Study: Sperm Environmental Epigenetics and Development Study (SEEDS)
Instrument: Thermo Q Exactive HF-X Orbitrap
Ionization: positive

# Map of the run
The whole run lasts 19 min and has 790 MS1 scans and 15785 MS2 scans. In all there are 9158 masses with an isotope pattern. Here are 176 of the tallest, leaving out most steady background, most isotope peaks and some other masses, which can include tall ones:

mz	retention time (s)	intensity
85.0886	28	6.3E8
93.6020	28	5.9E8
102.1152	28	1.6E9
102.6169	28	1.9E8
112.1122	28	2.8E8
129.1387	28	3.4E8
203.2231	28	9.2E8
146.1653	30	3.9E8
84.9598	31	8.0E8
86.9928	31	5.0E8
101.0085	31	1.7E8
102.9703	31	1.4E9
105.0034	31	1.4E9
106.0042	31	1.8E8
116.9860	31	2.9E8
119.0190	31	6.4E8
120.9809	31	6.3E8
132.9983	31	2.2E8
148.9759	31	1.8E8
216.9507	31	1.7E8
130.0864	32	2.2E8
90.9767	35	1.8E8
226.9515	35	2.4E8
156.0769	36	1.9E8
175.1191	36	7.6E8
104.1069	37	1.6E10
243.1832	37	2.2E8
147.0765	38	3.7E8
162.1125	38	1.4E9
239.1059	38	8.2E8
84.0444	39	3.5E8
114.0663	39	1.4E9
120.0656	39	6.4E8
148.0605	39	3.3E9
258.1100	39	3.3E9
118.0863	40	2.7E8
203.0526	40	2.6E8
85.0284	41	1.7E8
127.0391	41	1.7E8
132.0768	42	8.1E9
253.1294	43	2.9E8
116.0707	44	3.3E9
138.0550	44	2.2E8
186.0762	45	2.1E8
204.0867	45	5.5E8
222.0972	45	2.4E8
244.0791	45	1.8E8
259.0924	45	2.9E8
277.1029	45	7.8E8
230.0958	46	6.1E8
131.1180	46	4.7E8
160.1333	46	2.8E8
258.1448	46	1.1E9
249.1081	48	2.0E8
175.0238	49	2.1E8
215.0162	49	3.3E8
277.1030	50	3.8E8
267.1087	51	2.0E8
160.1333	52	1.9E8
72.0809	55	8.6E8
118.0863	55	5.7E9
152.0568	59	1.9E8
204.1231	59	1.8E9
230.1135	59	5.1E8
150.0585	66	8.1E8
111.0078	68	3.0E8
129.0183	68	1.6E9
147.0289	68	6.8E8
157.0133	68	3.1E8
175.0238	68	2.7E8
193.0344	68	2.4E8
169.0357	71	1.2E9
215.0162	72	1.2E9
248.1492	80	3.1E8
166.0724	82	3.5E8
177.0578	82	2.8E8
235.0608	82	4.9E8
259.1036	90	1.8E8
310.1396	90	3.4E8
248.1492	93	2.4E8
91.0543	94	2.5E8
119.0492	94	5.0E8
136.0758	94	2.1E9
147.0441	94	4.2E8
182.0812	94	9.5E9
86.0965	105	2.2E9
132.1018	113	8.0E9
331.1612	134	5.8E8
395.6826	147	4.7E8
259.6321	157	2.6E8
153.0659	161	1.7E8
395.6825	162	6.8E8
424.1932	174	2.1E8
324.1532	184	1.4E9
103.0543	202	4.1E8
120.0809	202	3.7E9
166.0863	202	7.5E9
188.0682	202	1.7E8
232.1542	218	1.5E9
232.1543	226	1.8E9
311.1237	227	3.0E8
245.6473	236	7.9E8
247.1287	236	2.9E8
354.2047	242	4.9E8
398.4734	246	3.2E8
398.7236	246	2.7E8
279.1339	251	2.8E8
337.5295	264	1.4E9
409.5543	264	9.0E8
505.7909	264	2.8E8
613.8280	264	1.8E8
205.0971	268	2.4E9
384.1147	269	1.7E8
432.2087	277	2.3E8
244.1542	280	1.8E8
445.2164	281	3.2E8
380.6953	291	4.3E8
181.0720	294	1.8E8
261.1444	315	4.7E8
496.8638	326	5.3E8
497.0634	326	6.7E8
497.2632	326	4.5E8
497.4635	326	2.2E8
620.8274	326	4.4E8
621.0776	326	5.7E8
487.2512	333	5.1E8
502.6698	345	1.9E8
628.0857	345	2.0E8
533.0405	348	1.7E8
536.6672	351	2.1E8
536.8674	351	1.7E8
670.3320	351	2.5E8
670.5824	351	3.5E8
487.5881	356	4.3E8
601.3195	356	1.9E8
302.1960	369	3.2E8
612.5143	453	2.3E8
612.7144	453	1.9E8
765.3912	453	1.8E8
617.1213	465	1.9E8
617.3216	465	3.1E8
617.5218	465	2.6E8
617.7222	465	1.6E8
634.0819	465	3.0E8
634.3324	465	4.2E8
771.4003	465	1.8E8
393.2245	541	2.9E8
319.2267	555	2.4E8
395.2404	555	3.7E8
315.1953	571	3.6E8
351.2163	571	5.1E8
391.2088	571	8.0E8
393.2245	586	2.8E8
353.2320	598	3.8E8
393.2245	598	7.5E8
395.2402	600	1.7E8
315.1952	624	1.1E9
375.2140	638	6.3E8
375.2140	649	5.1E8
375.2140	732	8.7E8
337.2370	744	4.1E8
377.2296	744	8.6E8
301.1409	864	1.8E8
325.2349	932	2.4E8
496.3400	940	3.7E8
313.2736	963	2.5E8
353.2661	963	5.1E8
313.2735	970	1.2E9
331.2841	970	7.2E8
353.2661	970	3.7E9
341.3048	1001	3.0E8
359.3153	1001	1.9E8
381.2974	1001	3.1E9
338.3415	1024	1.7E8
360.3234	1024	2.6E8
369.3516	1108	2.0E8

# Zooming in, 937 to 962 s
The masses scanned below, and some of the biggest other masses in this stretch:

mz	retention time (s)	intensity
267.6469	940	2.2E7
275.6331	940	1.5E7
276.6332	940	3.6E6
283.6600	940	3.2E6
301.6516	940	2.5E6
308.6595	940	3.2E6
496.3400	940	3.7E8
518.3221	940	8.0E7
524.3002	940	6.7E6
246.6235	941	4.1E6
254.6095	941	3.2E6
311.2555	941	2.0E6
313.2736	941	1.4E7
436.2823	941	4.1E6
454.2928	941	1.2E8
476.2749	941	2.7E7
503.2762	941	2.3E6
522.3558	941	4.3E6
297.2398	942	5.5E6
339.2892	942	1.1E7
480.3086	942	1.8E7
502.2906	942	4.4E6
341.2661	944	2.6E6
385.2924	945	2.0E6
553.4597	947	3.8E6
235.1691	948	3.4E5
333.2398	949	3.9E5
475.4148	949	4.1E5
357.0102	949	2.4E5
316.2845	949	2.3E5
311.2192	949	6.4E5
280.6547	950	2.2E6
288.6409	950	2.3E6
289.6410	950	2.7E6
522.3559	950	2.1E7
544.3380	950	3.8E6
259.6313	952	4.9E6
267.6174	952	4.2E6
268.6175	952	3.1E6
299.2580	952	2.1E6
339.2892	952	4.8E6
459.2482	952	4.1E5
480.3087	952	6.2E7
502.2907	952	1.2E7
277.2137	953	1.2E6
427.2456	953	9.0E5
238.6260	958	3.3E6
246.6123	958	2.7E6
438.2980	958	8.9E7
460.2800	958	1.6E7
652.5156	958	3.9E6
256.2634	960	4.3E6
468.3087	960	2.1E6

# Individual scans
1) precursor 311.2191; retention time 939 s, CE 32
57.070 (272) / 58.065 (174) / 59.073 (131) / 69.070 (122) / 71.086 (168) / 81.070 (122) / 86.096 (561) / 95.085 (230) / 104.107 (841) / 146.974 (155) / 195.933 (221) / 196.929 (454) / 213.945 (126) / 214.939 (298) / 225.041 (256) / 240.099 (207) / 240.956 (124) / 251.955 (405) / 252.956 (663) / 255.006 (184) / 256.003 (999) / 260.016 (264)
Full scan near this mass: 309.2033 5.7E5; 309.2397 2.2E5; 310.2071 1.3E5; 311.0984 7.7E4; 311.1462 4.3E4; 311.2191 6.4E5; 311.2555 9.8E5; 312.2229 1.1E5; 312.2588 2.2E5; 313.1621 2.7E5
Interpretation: Small ions: 104.107 C5H14NO+, 95.085 C7H11+, 86.096 C5H12N+, 81.070 C6H9+, 71.086 C5H11+, 69.070 C5H9+, 58.065 C3H8N+, 57.070 C4H9+. Often a marker: 104.107 (choline); isomers are possible. The spectrum may be mixed.

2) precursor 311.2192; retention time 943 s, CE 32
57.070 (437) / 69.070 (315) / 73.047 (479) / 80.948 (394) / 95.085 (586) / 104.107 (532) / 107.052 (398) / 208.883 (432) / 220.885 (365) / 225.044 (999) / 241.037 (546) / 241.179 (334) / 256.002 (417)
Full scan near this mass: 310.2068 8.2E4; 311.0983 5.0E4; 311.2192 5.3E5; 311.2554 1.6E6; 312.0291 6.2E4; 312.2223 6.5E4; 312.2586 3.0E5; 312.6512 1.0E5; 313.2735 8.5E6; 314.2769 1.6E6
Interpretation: Ion formula probably C16H32NaO4+. A better scan would help confirm this. The spectrum may be mixed.

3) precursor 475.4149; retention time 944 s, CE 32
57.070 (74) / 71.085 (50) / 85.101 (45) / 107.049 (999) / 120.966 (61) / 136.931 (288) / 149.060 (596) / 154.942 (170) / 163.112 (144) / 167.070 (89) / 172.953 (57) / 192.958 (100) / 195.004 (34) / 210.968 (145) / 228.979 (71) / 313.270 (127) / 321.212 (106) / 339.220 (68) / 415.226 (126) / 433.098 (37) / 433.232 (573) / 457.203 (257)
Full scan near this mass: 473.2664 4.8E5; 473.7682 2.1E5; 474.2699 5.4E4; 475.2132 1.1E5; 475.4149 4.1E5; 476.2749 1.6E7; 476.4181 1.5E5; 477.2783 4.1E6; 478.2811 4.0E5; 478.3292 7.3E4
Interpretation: Ion formula probably C31H55O3+. A better scan would help confirm this.

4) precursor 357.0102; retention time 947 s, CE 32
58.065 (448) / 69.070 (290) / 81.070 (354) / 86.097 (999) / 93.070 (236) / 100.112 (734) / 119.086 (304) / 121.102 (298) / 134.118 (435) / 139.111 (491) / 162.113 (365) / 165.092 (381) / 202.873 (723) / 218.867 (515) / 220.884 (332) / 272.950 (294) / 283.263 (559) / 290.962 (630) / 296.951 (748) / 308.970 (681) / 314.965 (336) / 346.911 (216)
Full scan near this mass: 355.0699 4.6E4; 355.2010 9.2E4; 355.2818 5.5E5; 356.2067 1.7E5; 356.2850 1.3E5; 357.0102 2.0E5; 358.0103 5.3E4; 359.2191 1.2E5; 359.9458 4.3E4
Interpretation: Likely inorganic or metal-containing ion.

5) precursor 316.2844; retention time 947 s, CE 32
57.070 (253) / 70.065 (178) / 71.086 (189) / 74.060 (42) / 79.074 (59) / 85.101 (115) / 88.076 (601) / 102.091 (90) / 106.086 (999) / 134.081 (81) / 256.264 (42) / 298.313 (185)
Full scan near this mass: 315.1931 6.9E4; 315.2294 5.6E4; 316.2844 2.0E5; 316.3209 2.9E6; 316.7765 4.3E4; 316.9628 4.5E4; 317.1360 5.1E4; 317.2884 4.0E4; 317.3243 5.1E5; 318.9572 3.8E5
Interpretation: Ion C18H38NO3+, likely [M+H]+ of C18H37NO3; structure open. The spectrum may be mixed.
Assigned peaks:
  m/z 256.264 C16H34NO+ (C2H4O2 lost)
  m/z 134.081 C5H12NO3+
  m/z 106.086 C4H12NO2+
  m/z 102.091 C5H12NO+
  m/z 88.076 C4H10NO+
  m/z 85.101 C6H13+
  m/z 74.060 C3H8NO+
  m/z 71.086 C5H11+
  m/z 70.065 C4H8N+
  m/z 57.070 C4H9+
Chance of each structure for C18H37NO3 [M+H]+:
  25% N,N-bis(2-hydroxyethyl)tetradecanamide, CCCCCCCCCCCCCC(=O)N(CCO)CCO
  75% other

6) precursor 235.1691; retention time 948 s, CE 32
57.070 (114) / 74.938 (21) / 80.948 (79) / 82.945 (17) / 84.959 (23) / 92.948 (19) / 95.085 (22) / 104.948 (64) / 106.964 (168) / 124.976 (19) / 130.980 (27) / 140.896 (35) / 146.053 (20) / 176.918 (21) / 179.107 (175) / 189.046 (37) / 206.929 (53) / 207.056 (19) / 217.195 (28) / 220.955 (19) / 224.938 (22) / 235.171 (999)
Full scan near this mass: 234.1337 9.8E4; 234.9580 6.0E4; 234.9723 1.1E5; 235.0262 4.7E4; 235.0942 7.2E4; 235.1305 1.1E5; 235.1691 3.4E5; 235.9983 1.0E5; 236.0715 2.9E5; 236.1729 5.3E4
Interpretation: The ion is C15H23O2+. A better scan would help confirm this. The spectrum may be mixed.

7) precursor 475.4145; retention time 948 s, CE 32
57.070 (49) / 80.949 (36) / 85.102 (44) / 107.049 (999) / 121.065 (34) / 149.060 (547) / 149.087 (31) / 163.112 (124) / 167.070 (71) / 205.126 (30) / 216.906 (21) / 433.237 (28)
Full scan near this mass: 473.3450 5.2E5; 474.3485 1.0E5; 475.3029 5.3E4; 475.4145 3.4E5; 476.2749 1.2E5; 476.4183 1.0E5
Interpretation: [M+H]+ of C31H54O3; probably octadecyl 3-(3-tert-butyl-4-hydroxyphenyl)propanoate, CCCCCCCCCCCCCCCCCCOC(=O)CCc1ccc(O)c(C(C)(C)C)c1 or a near isomer. Class: Fatty Acyls.
Assigned peaks:
  m/z 167.070 C9H11O3+
  m/z 163.112 C11H15O+
  m/z 149.060 C9H9O2+
  m/z 107.049 C7H7O+
  m/z 85.102 C6H13+
  m/z 57.070 C4H9+

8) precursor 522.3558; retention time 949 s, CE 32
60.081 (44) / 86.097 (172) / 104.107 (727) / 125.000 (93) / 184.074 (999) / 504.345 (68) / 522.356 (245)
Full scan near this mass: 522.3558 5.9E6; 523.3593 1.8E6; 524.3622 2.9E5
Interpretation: lysophosphatidylcholine; LPC 18:1; C26H52NO7P; [M+H]+.
Assigned peaks:
  m/z 522.356 C26H53NO7P+ (precursor)
  m/z 504.345 C26H51NO6P+ (H2O lost)
  m/z 184.074 C5H15NO4P+
  m/z 125.000 C2H6O4P+
  m/z 104.107 C5H14NO+
  m/z 86.097 C5H12N+
  m/z 60.081 C3H10N+

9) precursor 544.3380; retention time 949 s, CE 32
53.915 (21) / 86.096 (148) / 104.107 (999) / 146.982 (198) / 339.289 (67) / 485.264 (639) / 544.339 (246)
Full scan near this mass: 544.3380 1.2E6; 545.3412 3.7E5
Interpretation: Appears at about the same time as scan 8, and together they fit one molecule, C26H52NO7P, as [M+H]+ there and [M+Na]+ here. [M+Na]+ of LPC 18:1, C26H52NO7P; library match, given at the level the spectrum supports. Compound class: lysophosphatidylcholine.
Assigned peaks:
  m/z 544.339 C26H52NNaO7P+ (precursor)
  m/z 485.264 C23H43NaO7P+ (C3H9N lost)
  m/z 339.289 C21H39O3+
  m/z 146.982 C2H5NaO4P+
  m/z 104.107 C5H14NO+
  m/z 86.096 C5H12N+

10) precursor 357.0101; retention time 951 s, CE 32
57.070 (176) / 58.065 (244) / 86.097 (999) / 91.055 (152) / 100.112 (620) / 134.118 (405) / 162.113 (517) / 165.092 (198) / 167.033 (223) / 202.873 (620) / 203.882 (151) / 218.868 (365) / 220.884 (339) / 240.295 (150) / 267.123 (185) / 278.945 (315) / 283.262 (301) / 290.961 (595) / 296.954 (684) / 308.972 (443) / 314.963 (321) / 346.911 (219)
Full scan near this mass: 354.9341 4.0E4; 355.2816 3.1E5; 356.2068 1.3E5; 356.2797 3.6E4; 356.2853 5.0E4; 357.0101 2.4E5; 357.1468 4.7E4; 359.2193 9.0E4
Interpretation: Likely inorganic or metal-containing ion.

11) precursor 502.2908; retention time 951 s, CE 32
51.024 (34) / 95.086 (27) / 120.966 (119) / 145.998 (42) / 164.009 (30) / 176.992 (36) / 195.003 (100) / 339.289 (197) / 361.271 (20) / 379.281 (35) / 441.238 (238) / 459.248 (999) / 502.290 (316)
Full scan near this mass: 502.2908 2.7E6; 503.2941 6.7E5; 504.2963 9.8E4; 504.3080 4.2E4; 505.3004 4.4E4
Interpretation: Lipid LPE 18:1 (C23H46NO7P, [M+Na]+), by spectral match. Class: lysophosphatidylethanolamine.
Assigned peaks:
  m/z 502.290 C23H46NNaO7P+ (precursor)
  m/z 459.248 C21H41NaO7P+ (C2H5N lost)
  m/z 441.238 C21H39NaO6P+ (C2H7NO lost)
  m/z 379.281 C21H40NaO4+
  m/z 361.271 C21H38NaO3+
  m/z 339.289 C21H39O3+
  m/z 195.003 C3H9NaO6P+
  m/z 176.992 C3H7NaO5P+
  m/z 164.009 C2H8NNaO4P+
  m/z 145.998 C2H6NNaO3P+

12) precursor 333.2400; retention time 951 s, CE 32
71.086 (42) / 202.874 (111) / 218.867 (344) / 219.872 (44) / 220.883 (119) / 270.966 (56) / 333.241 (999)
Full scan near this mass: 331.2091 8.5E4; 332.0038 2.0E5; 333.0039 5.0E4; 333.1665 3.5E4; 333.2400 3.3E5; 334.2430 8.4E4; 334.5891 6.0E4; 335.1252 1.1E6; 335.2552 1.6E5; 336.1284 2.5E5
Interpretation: Ion formula probably C19H34NaO3+. Another ion of the same compound would help confirm this.

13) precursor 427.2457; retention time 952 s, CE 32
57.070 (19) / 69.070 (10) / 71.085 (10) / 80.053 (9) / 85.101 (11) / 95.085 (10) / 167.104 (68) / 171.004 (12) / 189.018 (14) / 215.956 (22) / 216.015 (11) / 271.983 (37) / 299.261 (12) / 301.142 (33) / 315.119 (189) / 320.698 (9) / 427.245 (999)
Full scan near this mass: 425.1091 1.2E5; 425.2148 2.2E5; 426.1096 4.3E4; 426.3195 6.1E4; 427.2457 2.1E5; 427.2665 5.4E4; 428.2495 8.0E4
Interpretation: Ion C24H36NaO5+, likely [M+Na]+ of C24H36O5; structure open. Class: Benzene and substituted derivatives.
Assigned peaks:
  m/z 427.245 C24H36NaO5+ (precursor)
  m/z 315.119 C16H20NaO5+
  m/z 301.142 C16H22NaO4+
  m/z 167.104 C8H16NaO2+
  m/z 95.085 C7H11+
  m/z 85.101 C6H13+
  m/z 71.085 C5H11+
  m/z 69.070 C5H9+
  m/z 57.070 C4H9+
Chance of each structure for C24H36O5 [M+Na]+:
  20% 2-O-octanoyl 1-O-octyl benzene-1,2-dicarboxylate, CCCCCCCCOC(=O)c1ccccc1C(=O)OC(=O)CCCCCCC
  80% other

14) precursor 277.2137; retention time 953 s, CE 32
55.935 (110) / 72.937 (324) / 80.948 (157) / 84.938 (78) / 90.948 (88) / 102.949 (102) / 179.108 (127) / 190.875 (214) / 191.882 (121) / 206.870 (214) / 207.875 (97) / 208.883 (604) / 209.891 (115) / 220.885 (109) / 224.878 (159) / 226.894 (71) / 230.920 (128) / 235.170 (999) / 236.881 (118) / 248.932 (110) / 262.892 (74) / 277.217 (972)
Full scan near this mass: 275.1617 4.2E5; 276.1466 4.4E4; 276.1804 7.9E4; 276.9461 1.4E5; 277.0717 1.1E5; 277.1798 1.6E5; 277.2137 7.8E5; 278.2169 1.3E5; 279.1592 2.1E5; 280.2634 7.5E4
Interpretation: Ion formula probably C18H29O2+.

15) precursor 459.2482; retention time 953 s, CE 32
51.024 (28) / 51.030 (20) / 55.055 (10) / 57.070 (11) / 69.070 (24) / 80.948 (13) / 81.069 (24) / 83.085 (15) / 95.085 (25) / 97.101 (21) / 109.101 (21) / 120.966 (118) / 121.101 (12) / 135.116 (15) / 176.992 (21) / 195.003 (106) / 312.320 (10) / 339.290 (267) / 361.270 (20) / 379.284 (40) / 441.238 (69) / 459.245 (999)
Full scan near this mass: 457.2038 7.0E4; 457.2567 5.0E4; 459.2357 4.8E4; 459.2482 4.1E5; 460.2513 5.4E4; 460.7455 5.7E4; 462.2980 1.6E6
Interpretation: Elutes with scan 11, which has this ion among its fragments, so it may be a piece broken off in the ion source. Without that clue: Mass differences fit H2O to 441.238. Small ions: 135.116 C10H15+, 95.085 C7H11+, 83.085 C6H11+, 81.069 C6H9+, 69.070 C5H9+.

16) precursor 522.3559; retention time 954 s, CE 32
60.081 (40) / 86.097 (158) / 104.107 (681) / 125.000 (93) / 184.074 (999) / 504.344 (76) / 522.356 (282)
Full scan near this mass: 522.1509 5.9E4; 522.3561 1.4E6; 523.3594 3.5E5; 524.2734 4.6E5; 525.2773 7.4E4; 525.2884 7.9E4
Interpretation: [M+H]+ of LPC 18:1, C26H52NO7P (rule-based lipid annotation). Double-bond position and branching are not determined.
Assigned peaks:
  m/z 522.356 C26H53NO7P+ (precursor)
  m/z 504.344 C26H51NO6P+ (H2O lost)
  m/z 184.074 C5H15NO4P+
  m/z 125.000 C2H6O4P+
  m/z 104.107 C5H14NO+
  m/z 86.097 C5H12N+

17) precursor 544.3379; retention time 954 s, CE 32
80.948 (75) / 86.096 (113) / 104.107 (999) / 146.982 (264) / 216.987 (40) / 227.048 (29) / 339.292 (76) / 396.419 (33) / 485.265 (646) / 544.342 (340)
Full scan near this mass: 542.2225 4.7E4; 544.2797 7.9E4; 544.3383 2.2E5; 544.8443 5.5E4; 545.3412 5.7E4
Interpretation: Elutes with scan 8, and together they fit one molecule, C26H52NO7P, as [M+H]+ there and [M+Na]+ here. LPC 18:1, C26H52NO7P, [M+Na]+ (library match). (lysophosphatidylcholine).
Assigned peaks:
  m/z 544.342 C26H52NNaO7P+ (precursor)
  m/z 485.265 C23H43NaO7P+ (C3H9N lost)
  m/z 146.982 C2H5NaO4P+
  m/z 104.107 C5H14NO+
  m/z 86.096 C5H12N+

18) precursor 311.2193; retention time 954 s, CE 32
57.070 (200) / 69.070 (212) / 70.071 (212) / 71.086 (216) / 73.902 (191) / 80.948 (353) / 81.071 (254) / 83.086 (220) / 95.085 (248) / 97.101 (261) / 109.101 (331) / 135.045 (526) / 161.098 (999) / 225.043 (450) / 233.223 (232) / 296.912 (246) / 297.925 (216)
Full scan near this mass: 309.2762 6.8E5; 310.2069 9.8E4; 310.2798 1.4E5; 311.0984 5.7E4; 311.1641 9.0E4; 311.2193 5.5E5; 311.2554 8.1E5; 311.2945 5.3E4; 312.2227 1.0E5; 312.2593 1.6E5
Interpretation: Likely siloxane background ion. A better scan would help confirm this. The spectrum may be mixed.

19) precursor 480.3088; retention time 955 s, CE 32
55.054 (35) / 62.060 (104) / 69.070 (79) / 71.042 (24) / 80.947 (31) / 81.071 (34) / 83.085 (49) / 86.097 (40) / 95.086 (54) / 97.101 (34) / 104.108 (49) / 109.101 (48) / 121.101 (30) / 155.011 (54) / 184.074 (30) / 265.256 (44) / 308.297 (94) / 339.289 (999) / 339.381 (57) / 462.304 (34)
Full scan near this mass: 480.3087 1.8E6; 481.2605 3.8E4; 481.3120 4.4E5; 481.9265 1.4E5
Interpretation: Elutes with scan 11, and together they fit one molecule, C23H46NO7P, as [M+Na]+ there and [M+H]+ here. Lipid: LPE 18:1 (C23H46NO7P, [M+H]+).
Assigned peaks:
  m/z 339.289 C21H39O3+
  m/z 155.011 C3H8O5P+
  m/z 109.101 C8H13+
  m/z 95.086 C7H11+
  m/z 83.085 C6H11+
  m/z 69.070 C5H9+
  m/z 62.060 C2H8NO+

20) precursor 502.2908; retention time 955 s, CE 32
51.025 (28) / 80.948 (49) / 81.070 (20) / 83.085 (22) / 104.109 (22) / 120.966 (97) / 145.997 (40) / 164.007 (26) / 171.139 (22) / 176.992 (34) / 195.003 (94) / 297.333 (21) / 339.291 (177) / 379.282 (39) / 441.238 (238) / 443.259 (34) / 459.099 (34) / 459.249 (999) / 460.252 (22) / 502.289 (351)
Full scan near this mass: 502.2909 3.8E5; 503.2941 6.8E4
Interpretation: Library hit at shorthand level: LPE 18:1 | C23H46NO7P | [M+Na]+. Double-bond position and branching are not determined. (lysophosphatidylethanolamine).
Assigned peaks:
  m/z 502.289 C23H46NNaO7P+ (precursor)
  m/z 459.249 C21H41NaO7P+ (C2H5N lost)
  m/z 441.238 C21H39NaO6P+ (C2H7NO lost)
  m/z 379.282 C21H40NaO4+
  m/z 339.291 C21H39O3+
  m/z 195.003 C3H9NaO6P+
  m/z 176.992 C3H7NaO5P+
  m/z 145.997 C2H6NNaO3P+

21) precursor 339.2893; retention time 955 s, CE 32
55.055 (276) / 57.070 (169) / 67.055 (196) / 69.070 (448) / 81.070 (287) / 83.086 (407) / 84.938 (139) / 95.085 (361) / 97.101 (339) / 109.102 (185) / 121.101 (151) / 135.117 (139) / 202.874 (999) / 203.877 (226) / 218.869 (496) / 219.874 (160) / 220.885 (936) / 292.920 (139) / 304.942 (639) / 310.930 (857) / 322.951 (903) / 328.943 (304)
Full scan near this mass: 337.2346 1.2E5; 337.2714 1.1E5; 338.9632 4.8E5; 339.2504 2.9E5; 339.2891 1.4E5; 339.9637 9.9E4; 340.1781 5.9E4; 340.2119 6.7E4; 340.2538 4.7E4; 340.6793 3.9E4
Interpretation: Elutes with scan 11, which has this ion among its fragments, so it may be a piece broken off in the ion source. Going by this scan only: Ion formula probably C21H39O3+. Possibly formed in the source. Some main peaks are unassigned, so the spectrum may be mixed. The spectrum may be mixed.

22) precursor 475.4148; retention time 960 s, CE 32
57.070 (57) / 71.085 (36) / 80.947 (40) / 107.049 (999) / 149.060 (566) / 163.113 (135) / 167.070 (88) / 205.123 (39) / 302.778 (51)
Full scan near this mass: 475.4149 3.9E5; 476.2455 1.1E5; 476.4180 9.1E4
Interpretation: [M+H]+ of C31H54O3; probably octadecyl 3-(3-tert-butyl-4-hydroxyphenyl)propanoate, CCCCCCCCCCCCCCCCCCOC(=O)CCc1ccc(O)c(C(C)(C)C)c1 or a near isomer. Class: Fatty Acyls.
Assigned peaks:
  m/z 167.070 C9H11O3+
  m/z 163.113 C11H15O+
  m/z 149.060 C9H9O2+
  m/z 107.049 C7H7O+
  m/z 57.070 C4H9+

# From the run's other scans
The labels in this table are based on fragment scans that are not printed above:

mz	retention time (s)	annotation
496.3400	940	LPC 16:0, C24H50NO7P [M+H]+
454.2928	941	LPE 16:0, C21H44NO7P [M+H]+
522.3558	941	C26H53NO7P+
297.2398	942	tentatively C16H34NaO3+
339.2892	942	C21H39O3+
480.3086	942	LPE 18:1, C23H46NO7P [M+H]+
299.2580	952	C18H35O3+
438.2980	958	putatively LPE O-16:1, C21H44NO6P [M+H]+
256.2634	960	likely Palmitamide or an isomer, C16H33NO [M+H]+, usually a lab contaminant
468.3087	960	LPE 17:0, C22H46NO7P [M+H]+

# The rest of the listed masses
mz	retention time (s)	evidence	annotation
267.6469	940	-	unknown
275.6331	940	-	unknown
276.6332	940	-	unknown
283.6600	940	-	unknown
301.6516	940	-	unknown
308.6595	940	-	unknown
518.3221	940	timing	probably [M+Na]+ of the molecule that gives 496.3400 (LPC 16:0)
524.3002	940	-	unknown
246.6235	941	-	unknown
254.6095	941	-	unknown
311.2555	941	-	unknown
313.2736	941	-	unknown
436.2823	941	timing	probably [M+H-H2O]+ of the molecule that gives 454.2928 (LPE 16:0)
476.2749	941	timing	probably [M+Na]+ of the molecule that gives 454.2928 (LPE 16:0)
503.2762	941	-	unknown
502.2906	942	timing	probably [M+Na]+ of the molecule that gives 480.3086 (LPE 18:1)
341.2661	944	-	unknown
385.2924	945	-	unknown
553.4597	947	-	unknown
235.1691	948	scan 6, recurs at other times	probably C15H23O2+ (the spectrum may be mixed) (perhaps background, or a peak's tail)
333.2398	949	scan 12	tentatively C19H34NaO3+
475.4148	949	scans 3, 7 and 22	likely octadecyl 3-(3-tert-butyl-4-hydroxyphenyl)propanoate or an isomer, C31H54O3 [M+H]+, usually a lab contaminant
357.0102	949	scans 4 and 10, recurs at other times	probably an inorganic or metal-containing ion (perhaps background, or a peak's tail)
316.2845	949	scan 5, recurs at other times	probably C18H37NO3 [M+H]+ (the spectrum may be mixed) (perhaps background, or a peak's tail)
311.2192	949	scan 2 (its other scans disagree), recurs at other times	tentatively C16H32NaO4+ (the spectrum may be mixed) (perhaps background, or a peak's tail)
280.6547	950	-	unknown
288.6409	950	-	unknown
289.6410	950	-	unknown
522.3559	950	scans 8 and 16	LPC 18:1, C26H52NO7P [M+H]+
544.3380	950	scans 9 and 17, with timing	probably [M+Na]+ of the molecule that gives 522.3559 (LPC 18:1)
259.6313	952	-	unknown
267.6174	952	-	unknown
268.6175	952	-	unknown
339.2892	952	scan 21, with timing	C21H39O3+, probably an in-source fragment of the molecule that gives 480.3087 (LPE 18:1)
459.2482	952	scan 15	unknown
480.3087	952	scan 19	LPE 18:1, C23H46NO7P [M+H]+
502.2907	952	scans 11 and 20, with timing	probably [M+Na]+ of the molecule that gives 480.3087 (LPE 18:1)
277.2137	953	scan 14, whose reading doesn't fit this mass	unknown
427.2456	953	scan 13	probably C24H36O5 [M+Na]+
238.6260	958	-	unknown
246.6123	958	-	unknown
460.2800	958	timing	probably [M+Na]+ of the molecule that gives 438.2980 (putatively LPE O-16:1)
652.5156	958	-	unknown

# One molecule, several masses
- At 940 s, 2 masses probably come from one molecule, LPC 16:0 (C24H50NO7P): 496.3400 [M+H]+ and 518.3221 [M+Na]+.
- At 941 s, 3 masses probably come from one molecule, LPE 16:0 (C21H44NO7P): 454.2928 [M+H]+, 476.2749 [M+Na]+ and 436.2823 [M+H-H2O]+.
- At 942 s, 2 masses probably come from one molecule, LPE 18:1 (C23H46NO7P): 480.3086 [M+H]+ and 502.2906 [M+Na]+.
- At 950 s, 2 masses probably come from one molecule, LPC 18:1 (C26H52NO7P): 522.3559 [M+H]+ and 544.3380 [M+Na]+.
- At 952 s, 3 masses probably come from one molecule, LPE 18:1 (C23H46NO7P): 480.3087 [M+H]+, 502.2907 [M+Na]+ and 339.2892 fragment.
- At 958 s, 2 masses probably come from one molecule, putatively LPE O-16:1 (C21H44NO6P): 438.2980 [M+H]+ and 460.2800 [M+Na]+.